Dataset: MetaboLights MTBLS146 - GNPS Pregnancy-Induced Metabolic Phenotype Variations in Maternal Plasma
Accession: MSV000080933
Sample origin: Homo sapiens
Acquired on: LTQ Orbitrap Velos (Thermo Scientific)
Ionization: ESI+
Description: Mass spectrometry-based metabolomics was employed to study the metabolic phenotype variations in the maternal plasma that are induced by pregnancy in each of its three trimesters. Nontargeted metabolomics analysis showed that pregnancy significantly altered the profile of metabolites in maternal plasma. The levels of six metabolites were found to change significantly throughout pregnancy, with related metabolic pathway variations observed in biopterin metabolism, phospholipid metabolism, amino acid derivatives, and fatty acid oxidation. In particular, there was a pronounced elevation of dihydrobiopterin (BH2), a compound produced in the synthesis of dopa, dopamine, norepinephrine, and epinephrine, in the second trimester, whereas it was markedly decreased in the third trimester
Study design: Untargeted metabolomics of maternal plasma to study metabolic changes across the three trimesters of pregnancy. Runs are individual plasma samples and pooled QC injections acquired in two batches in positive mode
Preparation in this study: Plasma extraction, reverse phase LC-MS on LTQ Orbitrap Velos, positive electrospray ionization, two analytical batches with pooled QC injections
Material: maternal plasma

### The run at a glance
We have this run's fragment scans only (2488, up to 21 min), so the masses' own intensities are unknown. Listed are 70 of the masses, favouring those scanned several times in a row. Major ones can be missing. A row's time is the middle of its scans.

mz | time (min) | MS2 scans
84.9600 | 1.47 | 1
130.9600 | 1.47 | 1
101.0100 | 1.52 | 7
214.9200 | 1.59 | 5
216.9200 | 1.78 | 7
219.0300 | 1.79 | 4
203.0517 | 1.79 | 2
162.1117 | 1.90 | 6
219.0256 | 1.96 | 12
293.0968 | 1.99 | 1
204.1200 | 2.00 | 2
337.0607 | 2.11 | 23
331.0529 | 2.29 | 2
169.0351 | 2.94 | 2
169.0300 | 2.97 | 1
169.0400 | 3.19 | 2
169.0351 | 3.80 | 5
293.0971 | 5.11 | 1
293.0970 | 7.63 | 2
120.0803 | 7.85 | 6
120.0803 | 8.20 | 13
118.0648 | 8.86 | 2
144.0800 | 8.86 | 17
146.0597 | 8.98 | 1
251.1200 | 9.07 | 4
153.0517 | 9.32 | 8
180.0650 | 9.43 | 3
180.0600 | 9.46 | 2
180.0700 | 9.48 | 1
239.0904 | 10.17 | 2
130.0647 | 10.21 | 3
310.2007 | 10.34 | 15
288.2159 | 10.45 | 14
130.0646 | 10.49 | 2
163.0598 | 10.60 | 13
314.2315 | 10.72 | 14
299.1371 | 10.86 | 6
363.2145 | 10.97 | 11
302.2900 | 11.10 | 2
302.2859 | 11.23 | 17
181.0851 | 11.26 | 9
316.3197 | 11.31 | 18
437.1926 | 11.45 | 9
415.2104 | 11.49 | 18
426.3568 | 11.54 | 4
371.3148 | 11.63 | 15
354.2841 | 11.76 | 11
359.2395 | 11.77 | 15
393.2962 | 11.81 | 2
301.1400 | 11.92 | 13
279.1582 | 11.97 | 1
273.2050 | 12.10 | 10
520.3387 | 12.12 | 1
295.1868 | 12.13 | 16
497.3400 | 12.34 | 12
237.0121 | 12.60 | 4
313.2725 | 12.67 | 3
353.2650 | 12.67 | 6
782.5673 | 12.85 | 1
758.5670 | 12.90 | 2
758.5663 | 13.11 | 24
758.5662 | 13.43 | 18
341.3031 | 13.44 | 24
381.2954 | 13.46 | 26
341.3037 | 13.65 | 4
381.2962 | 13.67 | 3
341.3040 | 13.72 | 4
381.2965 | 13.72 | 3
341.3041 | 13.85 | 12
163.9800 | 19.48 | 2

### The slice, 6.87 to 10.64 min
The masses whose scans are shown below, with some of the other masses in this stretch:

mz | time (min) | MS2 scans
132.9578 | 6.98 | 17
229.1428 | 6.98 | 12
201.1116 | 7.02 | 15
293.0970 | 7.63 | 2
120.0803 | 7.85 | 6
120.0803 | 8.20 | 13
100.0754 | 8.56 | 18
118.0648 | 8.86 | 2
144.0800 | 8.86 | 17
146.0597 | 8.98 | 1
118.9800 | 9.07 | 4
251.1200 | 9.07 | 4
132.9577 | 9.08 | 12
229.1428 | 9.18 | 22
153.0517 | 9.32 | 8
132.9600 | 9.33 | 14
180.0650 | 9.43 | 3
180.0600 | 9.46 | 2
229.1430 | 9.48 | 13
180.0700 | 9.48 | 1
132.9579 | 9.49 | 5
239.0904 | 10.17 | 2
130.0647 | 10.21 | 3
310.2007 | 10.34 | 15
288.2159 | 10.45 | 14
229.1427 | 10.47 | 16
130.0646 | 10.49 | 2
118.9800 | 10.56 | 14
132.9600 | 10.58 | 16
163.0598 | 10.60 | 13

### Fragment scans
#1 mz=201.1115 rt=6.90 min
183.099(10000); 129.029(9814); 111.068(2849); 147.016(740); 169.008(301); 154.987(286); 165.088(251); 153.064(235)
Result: Ion formula probably C10H17O4+. This scan alone may not settle the call. Much of the strong signal is not assigned to this ion.

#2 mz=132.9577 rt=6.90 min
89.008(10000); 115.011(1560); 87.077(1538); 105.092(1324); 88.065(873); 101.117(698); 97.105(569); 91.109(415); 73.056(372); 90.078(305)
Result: Reads as inorganic or metal-containing ion. This scan alone may not settle the call. (p = 0.69)

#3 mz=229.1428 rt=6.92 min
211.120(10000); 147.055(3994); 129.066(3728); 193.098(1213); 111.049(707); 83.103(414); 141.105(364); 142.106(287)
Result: The ion is C12H21O4+. This scan alone may not settle the call. Much of the strong signal is not assigned to this ion.

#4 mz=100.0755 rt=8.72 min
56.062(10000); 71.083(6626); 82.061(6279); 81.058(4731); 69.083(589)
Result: The ion is C5H10NO+. (p = 0.91).
Structure candidates for C5H9NO [M+H]+, most likely first:
- Cyclopentan-1-one oxime, ON=C1CCCC1 (0.16)
- 4-aminopent-3-en-2-one, CC(=O)C=C(C)N (0.10)
- 2-aminopenta-1,4-dien-3-ol, C=CC(O)C(=C)N (0.03)
- not listed (0.71)

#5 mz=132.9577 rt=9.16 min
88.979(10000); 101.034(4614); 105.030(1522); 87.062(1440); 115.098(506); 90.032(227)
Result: Reads as inorganic or metal-containing ion. This scan alone may not settle the call. (p = 0.71)

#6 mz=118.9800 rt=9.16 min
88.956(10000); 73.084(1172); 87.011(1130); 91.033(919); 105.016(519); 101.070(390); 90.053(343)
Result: Reads as inorganic or metal-containing ion. (p = 0.80)

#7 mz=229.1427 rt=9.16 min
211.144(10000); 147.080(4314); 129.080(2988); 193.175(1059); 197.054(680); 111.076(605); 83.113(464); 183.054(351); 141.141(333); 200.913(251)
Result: Ion formula probably C12H21O4+. This scan alone may not settle the call. Much of the strong signal is not assigned to this ion.

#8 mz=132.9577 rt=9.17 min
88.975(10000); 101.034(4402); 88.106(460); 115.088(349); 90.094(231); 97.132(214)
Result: Reads as inorganic or metal-containing ion. This scan alone may not settle the call. (p = 0.78)

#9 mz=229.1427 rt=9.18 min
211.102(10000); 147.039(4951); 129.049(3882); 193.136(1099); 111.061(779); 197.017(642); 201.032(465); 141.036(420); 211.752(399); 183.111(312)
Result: Ion formula probably C12H21O4+. This scan alone may not settle the call. Much of the strong signal is not assigned to this ion.

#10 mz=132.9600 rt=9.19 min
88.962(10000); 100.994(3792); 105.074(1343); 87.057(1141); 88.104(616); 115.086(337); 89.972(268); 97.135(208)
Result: Reads as inorganic or metal-containing ion. This scan alone may not settle the call. (p = 0.78)

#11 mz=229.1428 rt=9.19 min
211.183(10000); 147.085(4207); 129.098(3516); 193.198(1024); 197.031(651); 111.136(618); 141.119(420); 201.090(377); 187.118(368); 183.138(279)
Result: Ion formula probably C12H21O4+. This scan alone may not settle the call. Much of the strong signal is not assigned to this ion.

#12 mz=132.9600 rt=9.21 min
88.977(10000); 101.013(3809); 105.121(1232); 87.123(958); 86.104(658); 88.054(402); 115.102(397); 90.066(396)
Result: Reads as inorganic or metal-containing ion. This scan alone may not settle the call. (p = 0.78)

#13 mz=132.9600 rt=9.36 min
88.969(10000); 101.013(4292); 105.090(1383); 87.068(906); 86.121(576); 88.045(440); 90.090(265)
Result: Reads as inorganic or metal-containing ion. This scan alone may not settle the call. (p = 0.78)

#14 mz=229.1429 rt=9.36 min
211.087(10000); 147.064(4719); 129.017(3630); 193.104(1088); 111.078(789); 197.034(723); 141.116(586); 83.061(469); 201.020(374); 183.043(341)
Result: Ion formula probably C12H21O4+. This scan alone may not settle the call. Much of the strong signal is not assigned to this ion.

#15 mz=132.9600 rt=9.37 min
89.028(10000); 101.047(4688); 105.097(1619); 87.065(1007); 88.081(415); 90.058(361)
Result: Reads as inorganic or metal-containing ion. This scan alone may not settle the call. (p = 0.78)

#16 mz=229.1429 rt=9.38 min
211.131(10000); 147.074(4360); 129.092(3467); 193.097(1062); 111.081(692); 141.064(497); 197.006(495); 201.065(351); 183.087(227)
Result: Ion formula probably C12H21O4+. This scan alone may not settle the call. (p = 0.76).
Annotated peaks:
- 111.081 = C7H11O+
- 129.092 = C7H13O2+
- 211.131 = C12H19O3+ (loss of H2O)

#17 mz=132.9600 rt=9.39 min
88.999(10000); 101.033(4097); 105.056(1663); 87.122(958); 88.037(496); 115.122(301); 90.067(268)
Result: Reads as inorganic or metal-containing ion. This scan alone may not settle the call. (p = 0.78)

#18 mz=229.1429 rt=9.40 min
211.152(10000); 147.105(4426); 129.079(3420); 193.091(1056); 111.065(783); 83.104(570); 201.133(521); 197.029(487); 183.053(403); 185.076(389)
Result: Ion formula probably C12H21O4+. This scan alone may not settle the call. Much of the strong signal is not assigned to this ion.

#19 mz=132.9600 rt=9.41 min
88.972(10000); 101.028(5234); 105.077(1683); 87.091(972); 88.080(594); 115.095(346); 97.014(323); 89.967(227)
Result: Reads as inorganic or metal-containing ion. This scan alone may not settle the call. (p = 0.78)

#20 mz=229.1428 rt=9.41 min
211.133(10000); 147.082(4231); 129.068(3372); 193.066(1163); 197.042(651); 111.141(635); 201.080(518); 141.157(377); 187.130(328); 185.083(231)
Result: Ion formula probably C12H21O4+. This scan alone may not settle the call. (p = 0.73).
Annotated peaks:
- 211.133 = C12H19O3+ (loss of H2O)

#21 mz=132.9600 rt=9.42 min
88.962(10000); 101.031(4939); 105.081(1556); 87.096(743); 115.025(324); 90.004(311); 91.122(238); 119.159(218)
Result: Reads as inorganic or metal-containing ion. This scan alone may not settle the call. (p = 0.78)

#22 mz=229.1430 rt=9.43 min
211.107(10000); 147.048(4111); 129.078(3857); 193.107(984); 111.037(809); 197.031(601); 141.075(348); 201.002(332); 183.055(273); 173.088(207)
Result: Ion formula probably C12H21O4+. This scan alone may not settle the call. Much of the strong signal is not assigned to this ion.

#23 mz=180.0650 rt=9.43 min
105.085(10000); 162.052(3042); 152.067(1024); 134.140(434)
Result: The ion is C9H10NO3+. This scan alone may not settle the call. Much of the strong signal is not assigned to this ion.

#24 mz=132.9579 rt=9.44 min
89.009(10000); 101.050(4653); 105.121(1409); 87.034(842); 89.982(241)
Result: Reads as inorganic or metal-containing ion. This scan alone may not settle the call. (p = 0.73)

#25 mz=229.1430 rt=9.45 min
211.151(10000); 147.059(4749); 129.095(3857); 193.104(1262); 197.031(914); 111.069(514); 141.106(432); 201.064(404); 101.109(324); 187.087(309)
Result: Ion formula probably C12H21O4+. This scan alone may not settle the call. Much of the strong signal is not assigned to this ion.

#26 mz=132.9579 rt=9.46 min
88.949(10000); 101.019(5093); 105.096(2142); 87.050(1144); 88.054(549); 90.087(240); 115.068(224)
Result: Reads as inorganic or metal-containing ion. This scan alone may not settle the call. (p = 0.74)

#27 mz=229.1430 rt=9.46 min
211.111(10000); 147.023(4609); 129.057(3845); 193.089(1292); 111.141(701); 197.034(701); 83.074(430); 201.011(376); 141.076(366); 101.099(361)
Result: Ion formula probably C12H21O4+. This scan alone may not settle the call. Much of the strong signal is not assigned to this ion.

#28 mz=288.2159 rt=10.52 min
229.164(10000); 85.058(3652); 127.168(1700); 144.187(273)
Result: Ion formula probably C15H30NO4+. This scan alone may not settle the call. Much of the strong signal is not assigned to this ion.

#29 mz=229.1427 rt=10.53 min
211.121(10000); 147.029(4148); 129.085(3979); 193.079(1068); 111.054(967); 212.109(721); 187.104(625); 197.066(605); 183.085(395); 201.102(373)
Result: Ion formula probably C12H21O4+. This scan alone may not settle the call. Much of the strong signal is not assigned to this ion.

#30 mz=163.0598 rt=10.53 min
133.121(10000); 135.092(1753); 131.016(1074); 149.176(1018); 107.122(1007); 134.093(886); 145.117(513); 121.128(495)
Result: Ion formula probably C6H11O5+. This scan alone may not settle the call. Much of the strong signal is not assigned to this ion.

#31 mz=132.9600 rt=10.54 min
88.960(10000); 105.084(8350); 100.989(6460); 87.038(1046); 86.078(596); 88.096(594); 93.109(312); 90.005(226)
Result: Reads as inorganic or metal-containing ion. This scan alone may not settle the call. (p = 0.78)

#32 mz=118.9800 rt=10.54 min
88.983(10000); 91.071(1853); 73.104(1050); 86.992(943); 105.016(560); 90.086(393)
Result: Reads as inorganic or metal-containing ion. This scan alone may not settle the call. (p = 0.78)

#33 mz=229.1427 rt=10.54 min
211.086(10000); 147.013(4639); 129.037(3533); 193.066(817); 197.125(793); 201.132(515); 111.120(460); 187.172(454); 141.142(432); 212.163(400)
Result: The ion is C12H21O4+. This scan alone may not settle the call. Much of the strong signal is not assigned to this ion.

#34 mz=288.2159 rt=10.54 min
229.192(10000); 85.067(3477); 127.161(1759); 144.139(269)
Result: The ion is C15H30NO4+. This scan alone may not settle the call. Much of the strong signal is not assigned to this ion.

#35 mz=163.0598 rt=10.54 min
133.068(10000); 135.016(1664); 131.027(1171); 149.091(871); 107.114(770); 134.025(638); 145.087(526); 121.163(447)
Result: Ion formula probably C6H11O5+. This scan alone may not settle the call. Much of the strong signal is not assigned to this ion.

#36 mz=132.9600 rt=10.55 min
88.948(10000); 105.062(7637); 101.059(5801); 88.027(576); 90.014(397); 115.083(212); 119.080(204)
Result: Reads as inorganic or metal-containing ion. This scan alone may not settle the call. (p = 0.78)

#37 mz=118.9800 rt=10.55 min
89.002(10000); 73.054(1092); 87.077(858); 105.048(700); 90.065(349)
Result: Reads as inorganic or metal-containing ion. This scan alone may not settle the call. (p = 0.78)

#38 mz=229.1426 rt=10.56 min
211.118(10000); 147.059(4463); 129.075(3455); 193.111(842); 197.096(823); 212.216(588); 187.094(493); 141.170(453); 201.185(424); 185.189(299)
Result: The ion is C12H21O4+. This scan alone may not settle the call. Much of the strong signal is not assigned to this ion.

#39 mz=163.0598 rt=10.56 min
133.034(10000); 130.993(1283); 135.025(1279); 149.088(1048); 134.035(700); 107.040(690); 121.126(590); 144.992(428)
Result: Ion formula probably C6H11O5+. This scan alone may not settle the call. Much of the strong signal is not assigned to this ion.

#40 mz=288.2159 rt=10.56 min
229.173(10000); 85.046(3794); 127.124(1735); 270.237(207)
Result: Ion formula probably C15H30NO4+. This scan alone may not settle the call. Much of the strong signal is not assigned to this ion.

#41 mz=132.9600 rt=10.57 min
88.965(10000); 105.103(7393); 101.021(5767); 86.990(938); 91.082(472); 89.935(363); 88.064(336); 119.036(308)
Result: Reads as inorganic or metal-containing ion. This scan alone may not settle the call. (p = 0.78)

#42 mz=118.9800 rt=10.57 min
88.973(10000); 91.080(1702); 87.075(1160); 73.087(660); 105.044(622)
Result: Reads as inorganic or metal-containing ion. This scan alone may not settle the call. (p = 0.78)

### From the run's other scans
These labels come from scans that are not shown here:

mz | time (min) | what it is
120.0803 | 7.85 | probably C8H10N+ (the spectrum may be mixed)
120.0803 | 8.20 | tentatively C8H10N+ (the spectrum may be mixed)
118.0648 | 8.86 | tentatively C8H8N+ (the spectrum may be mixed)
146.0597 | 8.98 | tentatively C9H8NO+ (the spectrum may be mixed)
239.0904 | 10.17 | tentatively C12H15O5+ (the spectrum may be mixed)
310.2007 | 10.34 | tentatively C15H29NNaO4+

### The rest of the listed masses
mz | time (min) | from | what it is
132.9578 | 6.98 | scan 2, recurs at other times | probably an inorganic or metal-containing ion (perhaps background, or a peak's tail)
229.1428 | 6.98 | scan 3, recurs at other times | probably C12H21O4+ (the spectrum may be mixed) (perhaps background, or a peak's tail)
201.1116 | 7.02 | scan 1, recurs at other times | tentatively C10H17O4+ (the spectrum may be mixed) (perhaps background, or a peak's tail)
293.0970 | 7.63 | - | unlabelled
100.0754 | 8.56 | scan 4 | C5H10NO+
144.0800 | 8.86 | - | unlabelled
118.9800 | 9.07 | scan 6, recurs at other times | probably an inorganic or metal-containing ion (perhaps background, or a peak's tail)
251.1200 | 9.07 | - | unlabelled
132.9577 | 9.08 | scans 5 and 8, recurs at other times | probably an inorganic or metal-containing ion (perhaps background, or a peak's tail)
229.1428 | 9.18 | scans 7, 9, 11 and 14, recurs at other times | tentatively C12H21O4+ (the spectrum may be mixed) (perhaps background, or a peak's tail)
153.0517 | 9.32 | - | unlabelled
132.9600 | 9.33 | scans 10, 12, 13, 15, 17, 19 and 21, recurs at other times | probably an inorganic or metal-containing ion (perhaps background, or a peak's tail)
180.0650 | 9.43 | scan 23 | probably C9H10NO3+ (the spectrum may be mixed)
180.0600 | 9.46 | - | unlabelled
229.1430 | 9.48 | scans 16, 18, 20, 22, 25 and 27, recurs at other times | tentatively C12H21O4+ (perhaps background, or a peak's tail)
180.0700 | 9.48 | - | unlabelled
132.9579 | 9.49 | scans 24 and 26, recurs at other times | probably an inorganic or metal-containing ion (perhaps background, or a peak's tail)
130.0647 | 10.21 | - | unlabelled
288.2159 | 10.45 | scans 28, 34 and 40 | tentatively C15H30NO4+ (the spectrum may be mixed)
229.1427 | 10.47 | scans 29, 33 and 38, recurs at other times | tentatively C12H21O4+ (the spectrum may be mixed) (perhaps background, or a peak's tail)
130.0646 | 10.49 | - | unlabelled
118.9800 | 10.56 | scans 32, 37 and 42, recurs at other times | probably an inorganic or metal-containing ion (perhaps background, or a peak's tail)
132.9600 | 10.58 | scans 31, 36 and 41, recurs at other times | probably an inorganic or metal-containing ion (perhaps background, or a peak's tail)
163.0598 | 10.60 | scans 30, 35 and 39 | tentatively C6H11O5+ (the spectrum may be mixed)